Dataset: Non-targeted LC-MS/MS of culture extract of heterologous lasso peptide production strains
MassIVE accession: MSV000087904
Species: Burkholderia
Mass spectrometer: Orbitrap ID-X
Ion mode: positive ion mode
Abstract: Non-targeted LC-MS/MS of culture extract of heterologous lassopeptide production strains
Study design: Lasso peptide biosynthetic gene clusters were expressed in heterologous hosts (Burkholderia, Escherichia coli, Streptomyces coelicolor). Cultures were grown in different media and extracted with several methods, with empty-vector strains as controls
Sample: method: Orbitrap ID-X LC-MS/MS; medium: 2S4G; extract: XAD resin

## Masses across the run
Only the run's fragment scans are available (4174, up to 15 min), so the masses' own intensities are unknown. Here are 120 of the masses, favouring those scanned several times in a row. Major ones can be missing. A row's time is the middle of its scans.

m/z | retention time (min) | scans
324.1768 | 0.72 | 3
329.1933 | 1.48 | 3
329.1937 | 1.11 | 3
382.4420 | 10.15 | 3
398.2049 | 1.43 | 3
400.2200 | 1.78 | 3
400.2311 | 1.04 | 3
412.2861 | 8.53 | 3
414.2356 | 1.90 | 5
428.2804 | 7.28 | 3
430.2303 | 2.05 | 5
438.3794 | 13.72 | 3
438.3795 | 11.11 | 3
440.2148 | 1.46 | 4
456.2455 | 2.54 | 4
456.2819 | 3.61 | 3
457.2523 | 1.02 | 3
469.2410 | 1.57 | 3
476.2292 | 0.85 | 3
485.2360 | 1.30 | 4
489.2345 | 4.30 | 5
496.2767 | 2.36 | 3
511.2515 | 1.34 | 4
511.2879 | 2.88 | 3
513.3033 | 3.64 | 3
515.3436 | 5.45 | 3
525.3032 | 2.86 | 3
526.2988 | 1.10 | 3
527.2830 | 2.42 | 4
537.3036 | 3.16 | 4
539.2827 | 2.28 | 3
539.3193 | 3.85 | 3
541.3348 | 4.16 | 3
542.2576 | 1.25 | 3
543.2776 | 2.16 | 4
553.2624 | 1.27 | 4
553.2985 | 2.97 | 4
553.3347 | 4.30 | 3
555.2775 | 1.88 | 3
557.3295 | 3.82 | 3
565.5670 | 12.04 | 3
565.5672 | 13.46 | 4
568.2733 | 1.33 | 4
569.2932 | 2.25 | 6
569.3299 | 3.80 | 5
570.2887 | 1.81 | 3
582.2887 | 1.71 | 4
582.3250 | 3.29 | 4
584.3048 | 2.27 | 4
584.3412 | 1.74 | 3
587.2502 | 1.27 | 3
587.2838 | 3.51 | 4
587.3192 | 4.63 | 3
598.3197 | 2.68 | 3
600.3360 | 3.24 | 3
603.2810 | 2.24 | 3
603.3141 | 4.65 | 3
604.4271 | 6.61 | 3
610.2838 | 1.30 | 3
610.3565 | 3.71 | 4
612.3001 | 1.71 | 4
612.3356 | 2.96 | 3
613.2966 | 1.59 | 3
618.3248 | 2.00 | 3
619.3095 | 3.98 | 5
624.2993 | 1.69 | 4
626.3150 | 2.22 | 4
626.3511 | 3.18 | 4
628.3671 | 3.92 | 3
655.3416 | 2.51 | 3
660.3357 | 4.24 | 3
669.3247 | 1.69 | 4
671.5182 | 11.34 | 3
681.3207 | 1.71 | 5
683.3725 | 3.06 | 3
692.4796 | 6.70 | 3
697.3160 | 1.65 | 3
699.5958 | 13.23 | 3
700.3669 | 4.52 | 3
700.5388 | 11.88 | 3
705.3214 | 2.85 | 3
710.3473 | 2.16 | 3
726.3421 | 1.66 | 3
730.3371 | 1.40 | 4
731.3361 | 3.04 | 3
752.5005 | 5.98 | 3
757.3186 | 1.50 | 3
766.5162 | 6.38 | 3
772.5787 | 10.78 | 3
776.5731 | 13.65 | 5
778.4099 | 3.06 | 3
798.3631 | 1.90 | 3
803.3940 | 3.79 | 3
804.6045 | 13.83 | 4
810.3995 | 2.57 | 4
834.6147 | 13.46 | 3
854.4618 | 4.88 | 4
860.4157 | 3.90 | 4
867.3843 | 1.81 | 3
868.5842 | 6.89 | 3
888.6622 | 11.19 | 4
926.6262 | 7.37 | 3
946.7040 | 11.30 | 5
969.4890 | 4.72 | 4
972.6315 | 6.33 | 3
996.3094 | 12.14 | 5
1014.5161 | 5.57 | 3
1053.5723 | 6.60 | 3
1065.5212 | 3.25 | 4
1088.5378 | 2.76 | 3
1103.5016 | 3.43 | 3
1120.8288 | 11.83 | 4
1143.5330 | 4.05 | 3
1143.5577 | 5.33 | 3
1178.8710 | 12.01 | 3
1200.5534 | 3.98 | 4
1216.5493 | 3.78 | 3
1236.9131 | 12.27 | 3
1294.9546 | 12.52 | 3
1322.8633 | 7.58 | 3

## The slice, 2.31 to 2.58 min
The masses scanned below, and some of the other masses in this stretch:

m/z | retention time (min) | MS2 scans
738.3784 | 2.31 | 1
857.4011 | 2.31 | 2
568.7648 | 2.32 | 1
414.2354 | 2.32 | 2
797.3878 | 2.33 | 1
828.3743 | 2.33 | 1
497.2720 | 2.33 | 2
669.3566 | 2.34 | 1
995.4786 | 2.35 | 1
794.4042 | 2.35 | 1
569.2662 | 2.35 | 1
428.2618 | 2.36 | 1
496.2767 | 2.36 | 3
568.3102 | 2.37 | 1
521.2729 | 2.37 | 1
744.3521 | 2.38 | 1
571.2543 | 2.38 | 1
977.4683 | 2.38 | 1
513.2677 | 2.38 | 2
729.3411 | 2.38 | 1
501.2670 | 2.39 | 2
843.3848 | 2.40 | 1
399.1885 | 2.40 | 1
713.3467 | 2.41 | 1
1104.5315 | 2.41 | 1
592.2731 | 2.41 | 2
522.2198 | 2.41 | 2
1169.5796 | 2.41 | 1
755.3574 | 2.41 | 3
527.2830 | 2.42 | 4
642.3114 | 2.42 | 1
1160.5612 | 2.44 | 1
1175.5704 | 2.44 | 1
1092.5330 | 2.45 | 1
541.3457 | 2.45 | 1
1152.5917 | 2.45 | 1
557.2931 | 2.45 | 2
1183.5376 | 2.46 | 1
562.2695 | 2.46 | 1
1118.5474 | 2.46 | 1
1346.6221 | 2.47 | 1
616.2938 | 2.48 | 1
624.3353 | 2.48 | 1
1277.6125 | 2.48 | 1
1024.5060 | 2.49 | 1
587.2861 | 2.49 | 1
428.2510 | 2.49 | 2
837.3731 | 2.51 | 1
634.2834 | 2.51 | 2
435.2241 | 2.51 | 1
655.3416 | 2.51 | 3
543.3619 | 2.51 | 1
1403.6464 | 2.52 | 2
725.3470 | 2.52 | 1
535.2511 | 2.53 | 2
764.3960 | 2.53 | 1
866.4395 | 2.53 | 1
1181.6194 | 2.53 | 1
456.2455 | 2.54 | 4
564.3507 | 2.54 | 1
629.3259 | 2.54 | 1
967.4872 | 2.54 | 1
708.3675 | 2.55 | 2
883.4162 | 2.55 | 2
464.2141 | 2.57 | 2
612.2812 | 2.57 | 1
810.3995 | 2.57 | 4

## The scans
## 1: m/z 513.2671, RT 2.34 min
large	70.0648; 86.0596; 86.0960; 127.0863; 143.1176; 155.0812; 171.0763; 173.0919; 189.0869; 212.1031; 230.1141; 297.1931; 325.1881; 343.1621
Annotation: C22H37N6O8+; most likely C22H36N6O8 as [M+H]+. No structure assigned. A better scan would help confirm this. (p = 0.72).
Peak formulas, by exact mass: 70.0648 C4H8N+; 86.0596 C4H8NO+; 86.0960 C5H12N+; 143.1176 C7H15N2O+; 171.0763 C7H11N2O3+; 173.0919 C7H13N2O3+; 189.0869 C7H13N2O4+; 212.1031 C9H14N3O3+; 230.1141 C9H16N3O4+; 297.1931 C14H25N4O3+; 325.1881 C15H25N4O4+; 343.1621 C14H23N4O6+
Possible structures for C22H36N6O8 [M+H]+ (probability): CC(C)C(NC(=O)C1CCCN1C(=O)CN)C(=O)NCC(=O)N1CCCC1C(=O)NC(CO)C(=O)O 0.11; CC(NC(=O)C1CC(O)CN1C(=O)CNC(=O)C(NC(=O)C1CCCN1C(=O)CN)C(C)C)C(=O)O (in silico) 0.07; not listed 0.82

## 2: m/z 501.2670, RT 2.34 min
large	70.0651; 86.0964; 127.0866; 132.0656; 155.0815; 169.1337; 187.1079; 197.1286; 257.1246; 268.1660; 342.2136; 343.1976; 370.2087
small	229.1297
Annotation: C21H37N6O8+; most likely C21H36N6O8 as [M+H]+. No structure assigned. (p = 0.90).
Peak formulas, by exact mass: 70.0651 C4H8N+; 86.0964 C5H12N+; 132.0656 C5H10NO3+; 169.1337 C9H17N2O+; 187.1079 C8H15N2O3+; 197.1286 C10H17N2O2+; 229.1297 C9H17N4O3+; 257.1246 C10H17N4O4+; 268.1660 C13H22N3O3+; 343.1976 C15H27N4O5+; 370.2087 C16H28N5O5+

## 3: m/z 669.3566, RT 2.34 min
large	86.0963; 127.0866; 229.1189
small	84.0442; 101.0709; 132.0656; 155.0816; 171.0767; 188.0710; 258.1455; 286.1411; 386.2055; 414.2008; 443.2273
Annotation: Fragments with one fitting formula: 171.0767 C7H11N2O3+, 132.0656 C5H10NO3+, 101.0709 C4H9N2O+, 86.0963 C5H12N+, 84.0442 C4H6NO+.

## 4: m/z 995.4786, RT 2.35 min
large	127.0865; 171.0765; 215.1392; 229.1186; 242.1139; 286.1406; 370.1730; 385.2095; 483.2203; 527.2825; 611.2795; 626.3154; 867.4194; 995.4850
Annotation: Fragments with one fitting formula: 171.0765 C7H11N2O3+.

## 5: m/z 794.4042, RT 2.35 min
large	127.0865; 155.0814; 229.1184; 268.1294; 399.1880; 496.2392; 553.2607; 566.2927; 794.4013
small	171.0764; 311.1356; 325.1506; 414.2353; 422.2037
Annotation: Fragments with one fitting formula: 171.0764 C7H11N2O3+.

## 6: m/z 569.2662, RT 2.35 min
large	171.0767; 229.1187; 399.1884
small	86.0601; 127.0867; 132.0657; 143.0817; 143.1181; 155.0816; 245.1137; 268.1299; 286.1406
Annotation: Fragments with one fitting formula: 171.0767 C7H11N2O3+, 143.0817 C6H11N2O2+, 132.0657 C5H10NO3+, 86.0601 C4H8NO+. Candidate ion formulas, none certain: C22H41N4O13+ 0.12.

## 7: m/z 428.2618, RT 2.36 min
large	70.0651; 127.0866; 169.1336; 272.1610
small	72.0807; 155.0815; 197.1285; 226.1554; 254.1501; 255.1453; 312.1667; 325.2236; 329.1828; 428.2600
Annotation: Ion formula probably C18H34N7O5+. (p = 0.83). Class: Polypeptides.
Peak formulas, by exact mass: 70.0651 C4H8N+; 72.0807 C4H10N+; 169.1336 C9H17N2O+; 197.1285 C10H17N2O2+; 226.1554 C11H20N3O2+; 254.1501 C12H20N3O3+; 255.1453 C11H19N4O3+; 272.1610 C12H22N3O4+; 312.1667 C13H22N5O4+; 325.2236 C16H29N4O3+; 329.1828 C14H25N4O5+ (C4H9N3 lost); 428.2600 C18H34N7O5+ (precursor)
Possible structures for C18H33N7O5 [M+H]+ (probability): CC(C)C(NC(=O)C(CCCN=C(N)N)NC(=O)C1CCCN1C(=O)CN)C(=O)O 0.15; not listed 0.85

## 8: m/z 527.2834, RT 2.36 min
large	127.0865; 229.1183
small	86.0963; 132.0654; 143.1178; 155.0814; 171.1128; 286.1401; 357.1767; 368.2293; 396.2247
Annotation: C23H39N6O8+; most likely C23H38N6O8 as [M+H]+. No structure assigned. (p = 0.96). Class: Polypeptides.
Peak formulas, by exact mass: 86.0963 C5H12N+; 132.0654 C5H10NO3+; 143.1178 C7H15N2O+; 229.1183 C10H17N2O4+; 286.1401 C12H20N3O5+; 357.1767 C15H25N4O6+
Possible structures for C23H38N6O8 [M+H]+ (probability): CC(C)CC(NC(=O)CN)C(=O)NC(C)C(=O)NCC(=O)N1CCCC1C(=O)N1C(O)CCC1C(=O)O 0.09; CC(C)CC(NC(=O)CN)C(=O)NC(C)C(=O)NCC(=O)N1CCCC1C(=O)N1CC(O)CC1C(=O)O (in silico) 0.05; not listed 0.86

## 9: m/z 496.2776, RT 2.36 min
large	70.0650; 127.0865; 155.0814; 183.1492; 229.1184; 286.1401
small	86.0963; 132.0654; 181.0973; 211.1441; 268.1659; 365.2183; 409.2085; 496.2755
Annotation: C23H38N5O7+; most likely C23H37N5O7 as [M+H]+. No structure assigned. (p = 0.99).
Peak formulas, by exact mass: 70.0650 C4H8N+; 86.0963 C5H12N+; 132.0654 C5H10NO3+; 181.0973 C9H13N2O2+; 183.1492 C10H19N2O+; 211.1441 C11H19N2O2+; 229.1184 C10H17N2O4+; 268.1659 C13H22N3O3+; 286.1401 C12H20N3O5+; 365.2183 C18H29N4O4+; 409.2085 C19H29N4O6+ (C4H9NO lost); 496.2755 C23H38N5O7+ (precursor)
Possible structures for C23H37N5O7 [M+H]+ (probability): CC(C)CC(NC(=O)C1CCCN1)C(=O)NCC(=O)N1CCCC1C(=O)N1CC(O)CC1C(=O)O (in silico) 0.08; CCC(C)C(NC(=O)C1CCCN1)C(=O)NCC(=O)N1CCCC1C(=O)N1CC(O)CC1C(=O)O (in silico) 0.03; not listed 0.89

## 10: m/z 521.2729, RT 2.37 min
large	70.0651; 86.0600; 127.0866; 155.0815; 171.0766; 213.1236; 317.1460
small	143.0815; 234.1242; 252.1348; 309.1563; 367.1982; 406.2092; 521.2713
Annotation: Likely NCC(=O)N1CCCC1C(=O)N1CCCC1C(=O)NCC(=O)N1CCCC1C(=O)N1CCCC1C(=O)O or a close isomer (C24H36N6O7, [M+H]+). (p = 0.72).
Peak formulas, by exact mass: 70.0651 C4H8N+; 86.0600 C4H8NO+; 143.0815 C6H11N2O2+; 171.0766 C7H11N2O3+; 213.1236 C10H17N2O3+; 234.1242 C12H16N3O2+; 252.1348 C12H18N3O3+; 309.1563 C14H21N4O4+; 317.1460 C12H21N4O6+; 367.1982 C17H27N4O5+; 406.2092 C19H28N5O5+; 521.2713 C24H37N6O7+ (precursor)

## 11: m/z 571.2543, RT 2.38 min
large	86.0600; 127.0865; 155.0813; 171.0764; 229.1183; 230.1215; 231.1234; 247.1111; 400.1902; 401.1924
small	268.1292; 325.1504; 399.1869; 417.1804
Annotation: C24H39N6O8S+; most likely C24H38N6O8S as [M+H]+. No structure assigned. A better scan would help confirm this. (p = 0.72).
Peak formulas, by exact mass: 86.0600 C4H8NO+; 171.0764 C7H11N2O3+; 229.1183 C10H17N2O4+; 230.1215 C11H20NO2S+; 268.1292 C12H18N3O4+; 325.1504 C14H21N4O5+; 400.1902 C18H30N3O5S+; 417.1804 C17H29N4O6S+

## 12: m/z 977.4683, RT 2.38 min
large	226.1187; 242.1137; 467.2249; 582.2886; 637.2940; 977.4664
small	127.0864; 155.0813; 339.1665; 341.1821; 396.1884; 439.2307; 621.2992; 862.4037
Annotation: No confident match or formula.

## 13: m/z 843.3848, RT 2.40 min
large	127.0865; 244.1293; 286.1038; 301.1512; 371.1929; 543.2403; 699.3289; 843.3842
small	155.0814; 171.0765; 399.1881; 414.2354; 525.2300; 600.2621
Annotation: Fragments with one fitting formula: 171.0765 C7H11N2O3+.

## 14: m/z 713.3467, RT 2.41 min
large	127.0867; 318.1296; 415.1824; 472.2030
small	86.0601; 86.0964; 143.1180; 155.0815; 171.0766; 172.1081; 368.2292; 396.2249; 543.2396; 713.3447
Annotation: Fragments with one fitting formula: 172.1081 C7H14N3O2+, 171.0766 C7H11N2O3+, 143.1180 C7H15N2O+, 86.0601 C4H8NO+. Candidate ion formulas, none certain: C30H49N8O12+ 0.10.

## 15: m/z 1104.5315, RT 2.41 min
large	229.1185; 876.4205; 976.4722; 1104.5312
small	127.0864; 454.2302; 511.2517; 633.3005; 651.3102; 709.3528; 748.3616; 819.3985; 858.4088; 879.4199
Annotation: No annotation.

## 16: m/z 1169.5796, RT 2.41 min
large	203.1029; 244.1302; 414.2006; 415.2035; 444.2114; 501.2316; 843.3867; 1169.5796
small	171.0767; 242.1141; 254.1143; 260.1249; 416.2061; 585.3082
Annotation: Fragments with one fitting formula: 171.0767 C7H11N2O3+.

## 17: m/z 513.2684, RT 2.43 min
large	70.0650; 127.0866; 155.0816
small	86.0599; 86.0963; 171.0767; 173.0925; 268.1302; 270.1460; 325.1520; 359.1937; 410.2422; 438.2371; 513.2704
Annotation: C22H37N6O8+; most likely C22H36N6O8 as [M+H]+. No structure assigned. (p = 0.97).
Peak formulas, by exact mass: 70.0650 C4H8N+; 86.0599 C4H8NO+; 86.0963 C5H12N+; 171.0767 C7H11N2O3+; 173.0925 C7H13N2O3+; 268.1302 C12H18N3O4+; 270.1460 C12H20N3O4+; 359.1937 C15H27N4O6+; 513.2704 C22H37N6O8+ (precursor)

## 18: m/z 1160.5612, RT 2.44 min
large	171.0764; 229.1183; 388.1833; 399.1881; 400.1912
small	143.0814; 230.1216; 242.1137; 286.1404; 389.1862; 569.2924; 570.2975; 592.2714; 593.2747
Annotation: Fragments with one fitting formula: 171.0764 C7H11N2O3+, 143.0814 C6H11N2O2+.

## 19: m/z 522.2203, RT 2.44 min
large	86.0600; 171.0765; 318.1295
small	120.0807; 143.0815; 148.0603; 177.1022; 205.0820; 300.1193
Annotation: C23H32N5O9+; most likely C23H31N5O9 as [M+H]+. No structure assigned. (p = 0.99).
Peak formulas, by exact mass: 86.0600 C4H8NO+; 120.0807 C8H10N+; 143.0815 C6H11N2O2+; 148.0603 C5H10NO4+; 171.0765 C7H11N2O3+; 177.1022 C10H13N2O+; 205.0820 C7H13N2O5+; 318.1295 C12H20N3O7+
Possible structures for C23H31N5O9 [M+H]+ (probability): NCC(=O)NC(Cc1ccccc1)C(=O)N1CC(O)CC1C(=O)NCC(=O)NC(CCC(=O)O)C(=O)O (in silico) 0.20; not listed 0.80

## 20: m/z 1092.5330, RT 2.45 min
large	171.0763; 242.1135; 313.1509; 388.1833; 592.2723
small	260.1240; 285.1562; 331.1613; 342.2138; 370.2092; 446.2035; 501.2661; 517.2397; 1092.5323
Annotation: Fragments with one fitting formula: 171.0763 C7H11N2O3+.

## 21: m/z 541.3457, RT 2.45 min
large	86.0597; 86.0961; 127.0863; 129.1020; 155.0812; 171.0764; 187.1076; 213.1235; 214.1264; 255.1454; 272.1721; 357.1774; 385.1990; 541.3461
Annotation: Fragments with one fitting formula: 171.0764 C7H11N2O3+, 86.0961 C5H12N+, 86.0597 C4H8NO+.

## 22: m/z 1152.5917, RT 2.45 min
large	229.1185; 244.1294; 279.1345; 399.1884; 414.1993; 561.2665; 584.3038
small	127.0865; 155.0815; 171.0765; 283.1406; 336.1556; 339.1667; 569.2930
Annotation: Fragments with one fitting formula: 171.0765 C7H11N2O3+.

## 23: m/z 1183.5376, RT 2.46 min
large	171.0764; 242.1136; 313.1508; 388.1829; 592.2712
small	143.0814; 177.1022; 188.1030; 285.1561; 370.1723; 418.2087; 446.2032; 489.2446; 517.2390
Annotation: C52H75N14O18+; most likely C26H37N7O9 as [2M+H]+. No structure assigned. This ion alone may not settle the call. (p = 0.73).
Peak formulas, by exact mass: 143.0814 C6H11N2O2+; 171.0764 C7H11N2O3+; 188.1030 C7H14N3O3+; 242.1136 C10H16N3O4+

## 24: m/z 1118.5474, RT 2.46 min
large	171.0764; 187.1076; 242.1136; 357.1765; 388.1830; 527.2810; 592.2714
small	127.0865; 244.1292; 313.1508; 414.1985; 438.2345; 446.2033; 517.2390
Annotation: Fragments with one fitting formula: 171.0764 C7H11N2O3+.

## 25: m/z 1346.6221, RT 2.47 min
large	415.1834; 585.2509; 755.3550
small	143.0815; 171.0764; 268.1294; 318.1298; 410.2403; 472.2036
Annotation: Ion formula probably C52H92N13O28+. This ion alone may not settle the call. Much of the strong signal is not assigned to this ion.

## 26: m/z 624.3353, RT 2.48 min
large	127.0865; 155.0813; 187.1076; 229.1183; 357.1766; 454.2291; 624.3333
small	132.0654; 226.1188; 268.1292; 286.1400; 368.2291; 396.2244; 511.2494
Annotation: C28H46N7O9+; most likely C28H45N7O9 as [M+H]+. No structure assigned. (p = 0.88).
Peak formulas, by exact mass: 132.0654 C5H10NO3+; 187.1076 C8H15N2O3+; 226.1188 C10H16N3O3+; 229.1183 C10H17N2O4+; 268.1292 C12H18N3O4+; 286.1400 C12H20N3O5+; 357.1766 C15H25N4O6+; 454.2291 C20H32N5O7+; 511.2494 C22H35N6O8+; 624.3333 C28H46N7O9+ (precursor)

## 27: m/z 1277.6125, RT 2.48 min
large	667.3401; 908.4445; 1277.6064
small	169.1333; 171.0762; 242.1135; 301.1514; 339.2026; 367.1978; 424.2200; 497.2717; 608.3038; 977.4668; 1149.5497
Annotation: Fragments with one fitting formula: 171.0762 C7H11N2O3+.

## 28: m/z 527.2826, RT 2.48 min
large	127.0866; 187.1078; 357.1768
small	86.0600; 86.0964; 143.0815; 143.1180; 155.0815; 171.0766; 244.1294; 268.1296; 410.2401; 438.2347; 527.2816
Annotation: C23H39N6O8+; most likely C23H38N6O8 as [M+H]+. No structure assigned. (p = 0.97).
Peak formulas, by exact mass: 86.0600 C4H8NO+; 86.0964 C5H12N+; 143.0815 C6H11N2O2+; 143.1180 C7H15N2O+; 171.0766 C7H11N2O3+; 187.1078 C8H15N2O3+; 244.1294 C10H18N3O4+; 268.1296 C12H18N3O4+; 357.1768 C15H25N4O6+; 410.2401 C19H32N5O5+; 438.2347 C20H32N5O6+ (C3H7NO2 lost); 527.2816 C23H39N6O8+ (precursor)
Possible structures for C23H38N6O8 [M+H]+ (probability): CC(C)CC(NC(=O)CN)C(=O)N1CC(O)CC1C(=O)NCC(=O)N1CCCC1C(=O)NC(C)C(=O)O (in silico) 0.08; CCC(C)C(NC(=O)CN)C(=O)N1CC(O)CC1C(=O)NCC(=O)N1CCCC1C(=O)NC(C)C(=O)O (in silico) 0.04; not listed 0.88

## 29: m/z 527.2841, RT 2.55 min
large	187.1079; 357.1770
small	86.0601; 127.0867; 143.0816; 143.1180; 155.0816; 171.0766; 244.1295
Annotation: C23H39N6O8+; most likely C23H38N6O8 as [M+H]+. No structure assigned. (p = 0.98).
Peak formulas, by exact mass: 86.0601 C4H8NO+; 143.0816 C6H11N2O2+; 143.1180 C7H15N2O+; 171.0766 C7H11N2O3+; 187.1079 C8H15N2O3+; 244.1295 C10H18N3O4+; 357.1770 C15H25N4O6+
Possible structures for C23H38N6O8 [M+H]+ (probability): CC(C)CC(NC(=O)CN)C(=O)N1CC(O)CC1C(=O)NCC(=O)N1CCCC1C(=O)NC(C)C(=O)O (in silico) 0.08; CCC(C)C(NC(=O)CN)C(=O)N1CC(O)CC1C(=O)NCC(=O)N1CCCC1C(=O)NC(C)C(=O)O (in silico) 0.04; not listed 0.88

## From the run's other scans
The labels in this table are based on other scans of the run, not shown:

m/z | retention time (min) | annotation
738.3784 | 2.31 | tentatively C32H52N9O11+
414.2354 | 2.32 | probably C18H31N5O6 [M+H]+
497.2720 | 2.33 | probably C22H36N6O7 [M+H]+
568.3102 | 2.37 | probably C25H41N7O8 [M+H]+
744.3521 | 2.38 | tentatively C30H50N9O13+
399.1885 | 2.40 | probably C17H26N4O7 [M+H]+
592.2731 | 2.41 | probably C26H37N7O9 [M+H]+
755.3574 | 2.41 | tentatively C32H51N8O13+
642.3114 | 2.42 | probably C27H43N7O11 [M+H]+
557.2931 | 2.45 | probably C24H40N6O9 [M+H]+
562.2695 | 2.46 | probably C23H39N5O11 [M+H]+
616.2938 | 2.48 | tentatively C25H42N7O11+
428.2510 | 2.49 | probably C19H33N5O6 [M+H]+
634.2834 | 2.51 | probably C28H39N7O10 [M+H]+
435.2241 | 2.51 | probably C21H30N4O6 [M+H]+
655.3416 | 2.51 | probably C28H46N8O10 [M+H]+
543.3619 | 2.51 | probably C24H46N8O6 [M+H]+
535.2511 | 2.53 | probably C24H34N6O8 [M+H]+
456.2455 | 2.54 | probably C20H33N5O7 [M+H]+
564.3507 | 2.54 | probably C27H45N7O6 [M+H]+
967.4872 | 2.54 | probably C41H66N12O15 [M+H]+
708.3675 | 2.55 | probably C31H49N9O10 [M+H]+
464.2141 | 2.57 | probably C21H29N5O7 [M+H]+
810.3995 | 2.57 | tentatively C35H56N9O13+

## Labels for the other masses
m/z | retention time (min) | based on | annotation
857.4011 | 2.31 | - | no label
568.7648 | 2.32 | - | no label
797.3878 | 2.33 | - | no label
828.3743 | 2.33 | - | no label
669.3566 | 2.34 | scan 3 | no label
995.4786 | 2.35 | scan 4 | no label
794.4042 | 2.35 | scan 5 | no label
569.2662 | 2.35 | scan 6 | no label
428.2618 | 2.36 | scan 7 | tentatively C18H34N7O5+
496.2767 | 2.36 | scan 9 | probably C23H37N5O7 [M+H]+
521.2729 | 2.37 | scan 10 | likely NCC(=O)N1CCCC1C(=O)N1CCCC1C(=O)NCC(=O)N1CCCC1C(=O)N1CCCC1C(=O)O or an isomer, C24H36N6O7 [M+H]+
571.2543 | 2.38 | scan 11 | probably C24H38N6O8S [M+H]+
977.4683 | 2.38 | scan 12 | no label
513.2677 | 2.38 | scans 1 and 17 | probably C22H36N6O8 [M+H]+
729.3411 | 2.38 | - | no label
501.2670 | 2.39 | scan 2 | probably C21H36N6O8 [M+H]+
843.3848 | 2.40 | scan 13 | no label
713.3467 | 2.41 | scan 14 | no label
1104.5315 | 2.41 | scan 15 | no label
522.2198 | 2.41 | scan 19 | probably C23H31N5O9 [M+H]+
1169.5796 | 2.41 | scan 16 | no label
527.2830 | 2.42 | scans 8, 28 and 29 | probably C23H38N6O8 [M+H]+
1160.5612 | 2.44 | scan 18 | no label
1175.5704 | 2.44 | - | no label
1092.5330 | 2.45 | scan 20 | no label
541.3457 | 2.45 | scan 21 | no label
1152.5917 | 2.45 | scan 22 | no label
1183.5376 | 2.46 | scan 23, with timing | probably [2M+H]+ of the molecule that gives 592.2731 (C26H37N7O9)
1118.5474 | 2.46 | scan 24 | no label
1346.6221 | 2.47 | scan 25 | tentatively C52H92N13O28+ (the spectrum may be mixed)
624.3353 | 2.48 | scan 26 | probably C28H45N7O9 [M+H]+
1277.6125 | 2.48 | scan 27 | no label
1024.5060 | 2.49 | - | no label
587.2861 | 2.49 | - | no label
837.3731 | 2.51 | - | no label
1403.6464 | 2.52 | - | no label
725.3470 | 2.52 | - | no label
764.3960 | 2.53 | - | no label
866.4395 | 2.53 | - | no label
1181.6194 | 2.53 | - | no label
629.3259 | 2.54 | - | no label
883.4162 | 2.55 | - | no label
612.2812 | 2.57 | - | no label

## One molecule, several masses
- At 2.41 min, 2 masses probably come from one molecule, C26H37N7O9: 592.2731 [M+H]+ and 1183.5376 [2M+H]+.